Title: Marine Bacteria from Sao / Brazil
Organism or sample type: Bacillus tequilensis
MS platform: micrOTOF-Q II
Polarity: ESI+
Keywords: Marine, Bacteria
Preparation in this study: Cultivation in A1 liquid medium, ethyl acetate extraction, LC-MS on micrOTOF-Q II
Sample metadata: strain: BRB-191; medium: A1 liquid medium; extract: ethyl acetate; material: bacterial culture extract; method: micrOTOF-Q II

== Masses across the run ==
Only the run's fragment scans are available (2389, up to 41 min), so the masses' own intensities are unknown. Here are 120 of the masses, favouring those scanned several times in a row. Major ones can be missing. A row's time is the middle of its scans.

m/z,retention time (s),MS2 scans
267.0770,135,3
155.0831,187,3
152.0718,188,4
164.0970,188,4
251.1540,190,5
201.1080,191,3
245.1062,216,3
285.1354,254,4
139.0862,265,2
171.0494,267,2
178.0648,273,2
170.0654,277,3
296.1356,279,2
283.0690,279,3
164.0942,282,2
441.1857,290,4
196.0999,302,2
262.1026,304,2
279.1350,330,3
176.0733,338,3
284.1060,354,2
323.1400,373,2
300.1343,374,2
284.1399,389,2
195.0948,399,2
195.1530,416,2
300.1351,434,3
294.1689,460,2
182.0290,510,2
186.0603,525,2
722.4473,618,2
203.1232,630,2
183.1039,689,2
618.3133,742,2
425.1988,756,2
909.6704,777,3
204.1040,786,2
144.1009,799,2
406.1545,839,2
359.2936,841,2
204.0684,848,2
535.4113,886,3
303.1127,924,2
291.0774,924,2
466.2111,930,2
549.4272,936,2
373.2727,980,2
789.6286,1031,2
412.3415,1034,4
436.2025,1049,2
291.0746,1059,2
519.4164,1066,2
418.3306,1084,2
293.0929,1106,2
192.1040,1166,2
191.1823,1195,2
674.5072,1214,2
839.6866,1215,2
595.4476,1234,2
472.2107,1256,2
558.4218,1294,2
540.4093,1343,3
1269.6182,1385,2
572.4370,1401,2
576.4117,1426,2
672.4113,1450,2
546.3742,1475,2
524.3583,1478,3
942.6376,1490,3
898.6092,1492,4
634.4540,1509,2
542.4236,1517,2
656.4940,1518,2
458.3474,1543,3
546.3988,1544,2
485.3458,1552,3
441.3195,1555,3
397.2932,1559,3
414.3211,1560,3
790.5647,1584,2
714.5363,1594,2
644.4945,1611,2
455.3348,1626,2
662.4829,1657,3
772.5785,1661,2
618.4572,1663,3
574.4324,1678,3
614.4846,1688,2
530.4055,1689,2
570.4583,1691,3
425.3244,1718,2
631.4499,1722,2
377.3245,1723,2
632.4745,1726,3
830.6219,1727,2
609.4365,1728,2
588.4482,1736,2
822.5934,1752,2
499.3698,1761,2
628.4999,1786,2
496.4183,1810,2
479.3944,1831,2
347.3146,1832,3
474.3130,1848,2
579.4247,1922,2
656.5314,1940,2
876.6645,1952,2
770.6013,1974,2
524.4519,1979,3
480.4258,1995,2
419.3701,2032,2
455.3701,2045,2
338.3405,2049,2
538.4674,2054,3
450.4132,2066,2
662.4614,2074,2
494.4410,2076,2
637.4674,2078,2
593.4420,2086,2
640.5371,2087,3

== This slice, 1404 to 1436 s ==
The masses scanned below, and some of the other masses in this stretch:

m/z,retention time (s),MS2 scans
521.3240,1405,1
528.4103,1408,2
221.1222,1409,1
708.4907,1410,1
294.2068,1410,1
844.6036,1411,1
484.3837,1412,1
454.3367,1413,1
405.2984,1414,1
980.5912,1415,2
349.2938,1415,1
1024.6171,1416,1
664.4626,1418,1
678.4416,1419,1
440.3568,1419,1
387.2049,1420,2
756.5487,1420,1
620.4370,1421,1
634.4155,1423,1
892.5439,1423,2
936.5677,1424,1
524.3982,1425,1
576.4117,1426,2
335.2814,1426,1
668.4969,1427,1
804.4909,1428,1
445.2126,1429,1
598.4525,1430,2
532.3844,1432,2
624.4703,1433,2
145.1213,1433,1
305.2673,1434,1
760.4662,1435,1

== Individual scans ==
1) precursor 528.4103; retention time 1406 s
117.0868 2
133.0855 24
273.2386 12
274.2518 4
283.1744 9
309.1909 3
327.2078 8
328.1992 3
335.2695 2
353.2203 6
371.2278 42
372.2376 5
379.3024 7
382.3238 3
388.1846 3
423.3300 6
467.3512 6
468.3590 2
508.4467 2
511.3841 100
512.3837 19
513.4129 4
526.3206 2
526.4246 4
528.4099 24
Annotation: Likely formula C26H54O9 ([M+NH4]+, ion C26H58NO9+). Confidence 0.94. Likely class: Organooxygen compounds.
Assigned peaks:
  m/z 528.4099 C26H58NO9+ (precursor)
  m/z 511.3841 C26H55O9+ (loss of NH3)
  m/z 467.3512 C24H51O8+ (loss of C2H7NO)
  m/z 423.3300 C22H47O7+
  m/z 379.3024 C20H43O6+
  m/z 371.2278 C16H35O9+
  m/z 283.1744 C12H27O7+
  m/z 273.2386 C16H33O3+
  m/z 133.0855 C6H13O3+
Ranked candidates for C26H54O9 [M+NH4]+:
  CCCCCCCCCCOCCOCCOCCOCCOCCOCCOCCOCCO (0.48)
  CC(C)CCCCCCCOCCOCCOCCOCCOCCOCCOCCOCCO (0.05)
  CCCCCC(CCC)COCCOCCOCCOCCOCCOCCOCCOCCO (0.04)
  other (0.43)

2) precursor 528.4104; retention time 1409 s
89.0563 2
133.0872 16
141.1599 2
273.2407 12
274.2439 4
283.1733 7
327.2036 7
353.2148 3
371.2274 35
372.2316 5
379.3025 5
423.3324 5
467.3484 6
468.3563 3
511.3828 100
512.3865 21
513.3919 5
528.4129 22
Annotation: Likely formula C26H54O9 ([M+NH4]+, ion C26H58NO9+). Confidence 0.97. Likely class: Organooxygen compounds.
Assigned peaks:
  m/z 528.4129 C26H58NO9+ (precursor)
  m/z 511.3828 C26H55O9+ (loss of NH3)
  m/z 379.3025 C20H43O6+
  m/z 371.2274 C16H35O9+
  m/z 283.1733 C12H27O7+
  m/z 273.2407 C16H33O3+
Ranked candidates for C26H54O9 [M+NH4]+:
  CCCCCCCCCCOCCOCCOCCOCCOCCOCCOCCOCCO (0.48)
  CC(C)CCCCCCCOCCOCCOCCOCCOCCOCCOCCOCCO (0.05)
  CCCCCC(CCC)COCCOCCOCCOCCOCCOCCOCCOCCO (0.04)
  other (0.43)

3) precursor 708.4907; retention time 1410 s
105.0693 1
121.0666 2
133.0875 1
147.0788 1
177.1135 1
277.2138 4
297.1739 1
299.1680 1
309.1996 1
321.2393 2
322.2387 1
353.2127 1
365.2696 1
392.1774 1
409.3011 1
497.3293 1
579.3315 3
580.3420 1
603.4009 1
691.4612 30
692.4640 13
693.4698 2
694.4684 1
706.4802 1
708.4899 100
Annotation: Tentative composition C36H70NO12+. Confidence 0.67.
Assigned peaks:
  m/z 708.4899 C36H70NO12+ (precursor)
  m/z 691.4612 C36H67O12+ (loss of NH3)
  m/z 579.3315 C28H51O12+
  m/z 321.2393 C20H33O3+
  m/z 277.2138 C18H29O2+
Ranked candidates for C36H66O12 [M+NH4]+:
  Octoxynol-11, CC(C)(C)CC(C)(C)c1ccc(OCCOCCOCCOCCOCCOCCOCCOCCOCCOCCOCCO)cc1 (0.31)
  CCCCCCCCc1ccc(OCCOCCOCCOCCOCCOCCOCCOCCOCCOCCOCCO)cc1 (0.25)
  other (0.44)

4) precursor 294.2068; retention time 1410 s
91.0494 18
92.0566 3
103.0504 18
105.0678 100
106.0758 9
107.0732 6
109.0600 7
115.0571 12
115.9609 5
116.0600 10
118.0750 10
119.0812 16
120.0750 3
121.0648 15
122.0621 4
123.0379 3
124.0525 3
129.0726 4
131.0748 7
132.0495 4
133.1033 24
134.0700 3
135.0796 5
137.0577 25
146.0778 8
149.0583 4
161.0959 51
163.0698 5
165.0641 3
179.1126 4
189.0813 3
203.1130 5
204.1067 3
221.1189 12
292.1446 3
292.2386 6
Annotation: Ion formula C17H28NO3+; adduct and structure open. Confidence 0.99.
Assigned peaks:
  m/z 161.0959 C11H13O+
  m/z 149.0583 C9H9O2+
  m/z 137.0577 C8H9O2+
  m/z 135.0796 C9H11O+
  m/z 121.0648 C8H9O+
  m/z 105.0678 C8H9+

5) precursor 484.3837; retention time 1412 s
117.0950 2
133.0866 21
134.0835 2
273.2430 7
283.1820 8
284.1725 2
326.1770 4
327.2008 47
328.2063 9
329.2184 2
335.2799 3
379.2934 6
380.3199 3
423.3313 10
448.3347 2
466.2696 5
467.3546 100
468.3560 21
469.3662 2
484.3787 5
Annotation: Likely formula C24H50O8 ([M+NH4]+, ion C24H54NO8+). Confidence 0.96. Likely class: Organooxygen compounds.
Assigned peaks:
  m/z 484.3787 C24H54NO8+ (precursor)
  m/z 467.3546 C24H51O8+ (loss of NH3)
  m/z 423.3313 C22H47O7+ (loss of C2H7NO)
  m/z 327.2008 C14H31O8+
  m/z 133.0866 C6H13O3+
Ranked candidates for C24H50O8 [M+NH4]+:
  CCCCCCCCCCOCCOCCOCCOCCOCCOCCOCCO (0.49)
  CC(C)CCCCCCCOCCOCCOCCOCCOCCOCCOCCO (0.10)
  other (0.41)

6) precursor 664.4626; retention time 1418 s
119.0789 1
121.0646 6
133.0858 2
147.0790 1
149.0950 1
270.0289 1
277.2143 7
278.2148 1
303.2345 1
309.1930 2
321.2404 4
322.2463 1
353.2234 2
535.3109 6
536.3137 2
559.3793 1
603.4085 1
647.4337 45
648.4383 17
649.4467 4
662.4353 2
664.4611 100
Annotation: Likely formula C34H62O11 ([M+NH4]+, ion C34H66NO11+). Confidence 0.96. Likely class: Benzene and substituted derivatives.
Assigned peaks:
  m/z 664.4611 C34H66NO11+ (precursor)
  m/z 647.4337 C34H63O11+ (loss of NH3)
  m/z 535.3109 C26H47O11+
  m/z 321.2404 C20H33O3+
  m/z 277.2143 C18H29O2+
  m/z 133.0858 C6H13O3+
  m/z 121.0646 C8H9O+
Ranked candidates for C34H62O11 [M+NH4]+:
  Oxtoxynol-10, CC(C)(C)CC(C)(C)c1ccc(OCCOCCOCCOCCOCCOCCOCCOCCOCCOCCO)cc1 (0.48)
  CCCCCC(C)(C)c1ccc(OCCOCCOCCOCCOCCOCCOCCOCCOCCOCCO)cc1 (0.07)
  CCCCCCCCc1ccc(OCCOCCOCCOCCOCCOCCOCCOCCOCCOCCO)cc1 (0.04)
  CCCCCCCCc1ccccc1OCCOCCOCCOCCOCCOCCOCCOCCOCCOCCO (0.04)
  other (0.37)

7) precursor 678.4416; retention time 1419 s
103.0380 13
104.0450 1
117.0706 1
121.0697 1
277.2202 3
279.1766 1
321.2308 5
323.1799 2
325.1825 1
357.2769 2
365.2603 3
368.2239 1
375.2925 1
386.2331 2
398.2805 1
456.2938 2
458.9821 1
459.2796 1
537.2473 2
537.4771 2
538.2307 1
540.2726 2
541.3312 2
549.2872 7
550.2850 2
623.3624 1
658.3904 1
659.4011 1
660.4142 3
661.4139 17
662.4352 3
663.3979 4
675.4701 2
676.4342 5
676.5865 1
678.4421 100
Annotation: Neutral losses: NH3 to 661.4139. Low-mass fragments fit 103.0380 C4H7O3+. No formula scored well. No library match.

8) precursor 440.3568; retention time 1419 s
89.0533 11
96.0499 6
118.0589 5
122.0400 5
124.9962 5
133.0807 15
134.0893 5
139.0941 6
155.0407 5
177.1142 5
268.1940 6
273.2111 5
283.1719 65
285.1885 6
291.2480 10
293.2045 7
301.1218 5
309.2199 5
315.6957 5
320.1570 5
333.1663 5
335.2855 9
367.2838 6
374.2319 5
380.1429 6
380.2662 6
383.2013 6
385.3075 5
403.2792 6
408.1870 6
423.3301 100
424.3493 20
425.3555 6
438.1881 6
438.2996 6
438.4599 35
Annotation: Tentative composition C22H50NO7+. This spectrum alone may not be enough to confirm it. Confidence 0.66.
Assigned peaks:
  m/z 423.3301 C22H47O7+ (loss of NH3)
  m/z 283.1719 C12H27O7+
Ranked candidates for C22H46O7 [M+NH4]+:
  CCCCCCCCCCOCCOCCOCCOCCOCCOCCO (0.26)
  CCCCCCCCC(C)OCCOCCOCCOCCOCCOCCO (in silico) (0.03)
  CCCCCC(CCC)COCCOCCOCCOCCOCCOCCO (0.03)
  other (0.68)

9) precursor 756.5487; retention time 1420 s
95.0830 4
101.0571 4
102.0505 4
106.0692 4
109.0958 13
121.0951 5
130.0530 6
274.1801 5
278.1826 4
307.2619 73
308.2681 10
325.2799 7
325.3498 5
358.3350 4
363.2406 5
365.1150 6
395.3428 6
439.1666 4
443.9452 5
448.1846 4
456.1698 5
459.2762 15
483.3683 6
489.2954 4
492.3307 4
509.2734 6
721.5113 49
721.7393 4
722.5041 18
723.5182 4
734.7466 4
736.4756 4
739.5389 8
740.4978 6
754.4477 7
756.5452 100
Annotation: Neutral losses: H2O + NH3 to 721.5113. Low-mass fragments fit 121.0951 C4H13N2O2+. No formula scored well. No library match.

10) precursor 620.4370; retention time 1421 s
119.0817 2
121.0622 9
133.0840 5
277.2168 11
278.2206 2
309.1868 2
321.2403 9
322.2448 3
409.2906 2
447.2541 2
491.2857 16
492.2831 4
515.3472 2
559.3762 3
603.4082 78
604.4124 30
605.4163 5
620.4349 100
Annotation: Tentatively Igepal CA, CC(C)(C)CC(C)(C)c1ccc(OCCOCCOCCOCCOCCOCCOCCOCCOCCO)cc1 (C32H58O10, [M+NH4]+). Confidence 0.52.
Assigned peaks:
  m/z 620.4349 C32H62NO10+ (precursor)
  m/z 603.4082 C32H59O10+ (loss of NH3)
  m/z 559.3762 C30H55O9+ (loss of C2H7NO)
  m/z 492.2831 C23H42NO10+
  m/z 491.2857 C24H43O10+
  m/z 321.2403 C20H33O3+
  m/z 277.2168 C18H29O2+
  m/z 133.0840 C6H13O3+
Ranked candidates for C32H58O10 [M+NH4]+:
  Igepal CA, CC(C)(C)CC(C)(C)c1ccc(OCCOCCOCCOCCOCCOCCOCCOCCOCCO)cc1 (0.52)
  other (0.48)

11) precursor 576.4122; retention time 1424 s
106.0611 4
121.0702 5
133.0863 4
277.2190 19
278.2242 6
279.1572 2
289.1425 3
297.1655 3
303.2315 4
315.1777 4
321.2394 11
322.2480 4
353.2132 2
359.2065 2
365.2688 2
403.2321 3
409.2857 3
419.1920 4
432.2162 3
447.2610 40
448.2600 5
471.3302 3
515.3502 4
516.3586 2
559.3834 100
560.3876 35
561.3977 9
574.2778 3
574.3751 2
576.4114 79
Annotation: Tentatively Anapoe-X-114, CC(C)(C)CC(C)(C)c1ccc(OCCOCCOCCOCCOCCOCCOCCOCCO)cc1 (C30H54O9, [M+NH4]+). Confidence 0.61.
Assigned peaks:
  m/z 576.4114 C30H58NO9+ (precursor)
  m/z 559.3834 C30H55O9+ (loss of NH3)
  m/z 447.2610 C22H39O9+
  m/z 315.1777 C16H27O6+
  m/z 133.0863 C6H13O3+
Ranked candidates for C30H54O9 [M+NH4]+:
  Anapoe-X-114, CC(C)(C)CC(C)(C)c1ccc(OCCOCCOCCOCCOCCOCCOCCOCCO)cc1 (0.61)
  other (0.39)

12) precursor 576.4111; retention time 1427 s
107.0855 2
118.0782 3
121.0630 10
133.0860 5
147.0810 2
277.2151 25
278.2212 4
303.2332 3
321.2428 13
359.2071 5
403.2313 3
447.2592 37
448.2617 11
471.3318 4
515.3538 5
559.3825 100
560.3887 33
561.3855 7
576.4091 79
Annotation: Tentatively Anapoe-X-114, CC(C)(C)CC(C)(C)c1ccc(OCCOCCOCCOCCOCCOCCOCCOCCO)cc1 (C30H54O9, [M+NH4]+). Confidence 0.63. Likely class: Benzene and substituted derivatives.
Assigned peaks:
  m/z 576.4091 C30H58NO9+ (precursor)
  m/z 559.3825 C30H55O9+ (loss of NH3)
  m/z 515.3538 C28H51O8+ (loss of C2H7NO)
  m/z 447.2592 C22H39O9+
  m/z 359.2071 C18H31O7+
  m/z 277.2151 C18H29O2+
  m/z 133.0860 C6H13O3+
  m/z 121.0630 C8H9O+
Ranked candidates for C30H54O9 [M+NH4]+:
  Anapoe-X-114, CC(C)(C)CC(C)(C)c1ccc(OCCOCCOCCOCCOCCOCCOCCOCCO)cc1 (0.63)
  other (0.37)

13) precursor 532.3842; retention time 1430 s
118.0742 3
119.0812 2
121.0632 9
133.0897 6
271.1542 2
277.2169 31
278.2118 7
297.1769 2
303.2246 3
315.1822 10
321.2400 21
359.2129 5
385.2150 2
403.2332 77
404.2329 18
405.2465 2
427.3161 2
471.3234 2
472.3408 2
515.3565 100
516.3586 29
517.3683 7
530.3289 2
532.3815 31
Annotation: Tentatively CC(C)(C)CC(C)(C)c1ccc(OCCOCCOCCOCCOCCOCCOCCO)cc1 (C28H50O8, [M+NH4]+). Confidence 0.63. Likely class: Benzene and substituted derivatives.
Assigned peaks:
  m/z 532.3815 C28H54NO8+ (precursor)
  m/z 515.3565 C28H51O8+ (loss of NH3)
  m/z 403.2332 C20H35O8+
  m/z 278.2118 C17H28NO2+
  m/z 277.2169 C18H29O2+
  m/z 121.0632 C8H9O+
Ranked candidates for C28H50O8 [M+NH4]+:
  CC(C)(C)CC(C)(C)c1ccc(OCCOCCOCCOCCOCCOCCOCCO)cc1 (0.63)
  CCCCCC(C)(C)c1ccc(OCCOCCOCCOCCOCCOCCOCCO)cc1 (0.03)
  other (0.34)

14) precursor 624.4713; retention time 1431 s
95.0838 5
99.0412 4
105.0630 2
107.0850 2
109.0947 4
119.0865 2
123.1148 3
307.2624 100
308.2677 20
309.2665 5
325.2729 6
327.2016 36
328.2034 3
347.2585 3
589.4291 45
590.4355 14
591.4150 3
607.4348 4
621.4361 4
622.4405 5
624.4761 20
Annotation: Tentative composition C32H66NO10+. Confidence 0.50.
Assigned peaks:
  m/z 589.4291 C32H61O9+ (loss of H2O + NH3)
  m/z 327.2016 C14H31O8+
  m/z 325.2729 C20H37O3+
  m/z 307.2624 C20H35O2+
  m/z 95.0838 C7H11+
Ranked candidates for C32H62O10 [M+NH4]+:
  CCCCCCC(O)CC=CCCCCCCCC(=O)OCCOCCOCCOCCOCCOCCOCCO (in silico) (0.13)
  other (0.87)

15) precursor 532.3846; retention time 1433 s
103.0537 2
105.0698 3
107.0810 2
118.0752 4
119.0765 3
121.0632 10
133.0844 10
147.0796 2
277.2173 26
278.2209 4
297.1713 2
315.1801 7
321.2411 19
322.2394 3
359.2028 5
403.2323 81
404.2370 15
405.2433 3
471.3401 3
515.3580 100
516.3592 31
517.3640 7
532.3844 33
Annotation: Tentatively CC(C)(C)CC(C)(C)c1ccc(OCCOCCOCCOCCOCCOCCOCCO)cc1 (C28H50O8, [M+NH4]+). Confidence 0.63. Likely class: Benzene and substituted derivatives.
Assigned peaks:
  m/z 532.3844 C28H54NO8+ (precursor)
  m/z 515.3580 C28H51O8+ (loss of NH3)
  m/z 403.2323 C20H35O8+
  m/z 359.2028 C18H31O7+
  m/z 315.1801 C16H27O6+
  m/z 277.2173 C18H29O2+
  m/z 121.0632 C8H9O+
Ranked candidates for C28H50O8 [M+NH4]+:
  CC(C)(C)CC(C)(C)c1ccc(OCCOCCOCCOCCOCCOCCOCCO)cc1 (0.63)
  CCCCCC(C)(C)c1ccc(OCCOCCOCCOCCOCCOCCOCCO)cc1 (0.03)
  other (0.34)

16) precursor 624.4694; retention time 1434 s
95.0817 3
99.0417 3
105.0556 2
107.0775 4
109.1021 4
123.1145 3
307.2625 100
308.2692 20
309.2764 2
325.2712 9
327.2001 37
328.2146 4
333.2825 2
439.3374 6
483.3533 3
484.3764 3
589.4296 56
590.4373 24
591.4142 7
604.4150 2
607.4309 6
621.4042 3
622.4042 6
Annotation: Tentative composition C32H66NO10+. Confidence 0.50.
Assigned peaks:
  m/z 589.4296 C32H61O9+ (loss of H2O + NH3)
  m/z 327.2001 C14H31O8+
  m/z 325.2712 C20H37O3+
  m/z 307.2625 C20H35O2+
  m/z 109.1021 C8H13+
Ranked candidates for C32H62O10 [M+NH4]+:
  CCCCCCC(O)CC=CCCCCCCCC(=O)OCCOCCOCCOCCOCCOCCOCCO (in silico) (0.13)
  other (0.87)

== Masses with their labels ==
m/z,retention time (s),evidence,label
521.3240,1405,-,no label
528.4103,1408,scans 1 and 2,"probably C26H54O9 [M+NH4]+, in a PEG-type series, so probably a contaminant"
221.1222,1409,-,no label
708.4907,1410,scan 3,tentatively C36H70NO12+
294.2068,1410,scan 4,C17H28NO3+
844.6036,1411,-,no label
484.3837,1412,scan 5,"probably C24H50O8 [M+NH4]+, in a PEG-type series, so probably a contaminant"
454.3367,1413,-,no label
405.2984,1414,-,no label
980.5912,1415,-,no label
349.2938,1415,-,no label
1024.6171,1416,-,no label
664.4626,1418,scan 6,probably C34H62O11 [M+NH4]+
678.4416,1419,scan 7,no label
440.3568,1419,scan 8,"tentatively C22H50NO7+, in a PEG-type series, so probably a contaminant"
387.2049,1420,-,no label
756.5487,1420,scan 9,no label
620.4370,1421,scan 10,"tentatively Igepal CA, C32H58O10 [M+NH4]+, usually a lab contaminant"
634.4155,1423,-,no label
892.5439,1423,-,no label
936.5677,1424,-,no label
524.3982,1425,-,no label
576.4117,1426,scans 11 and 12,"tentatively Anapoe-X-114, C30H54O9 [M+NH4]+, usually a lab contaminant"
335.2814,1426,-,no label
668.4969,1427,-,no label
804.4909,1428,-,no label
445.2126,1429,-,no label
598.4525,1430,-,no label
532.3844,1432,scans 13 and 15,"tentatively CC(C)(C)CC(C)(C)c1ccc(OCCOCCOCCOCCOCCOCCOCCO)cc1, C28H50O8 [M+NH4]+, usually a lab contaminant"
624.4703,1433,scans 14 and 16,tentatively C32H66NO10+
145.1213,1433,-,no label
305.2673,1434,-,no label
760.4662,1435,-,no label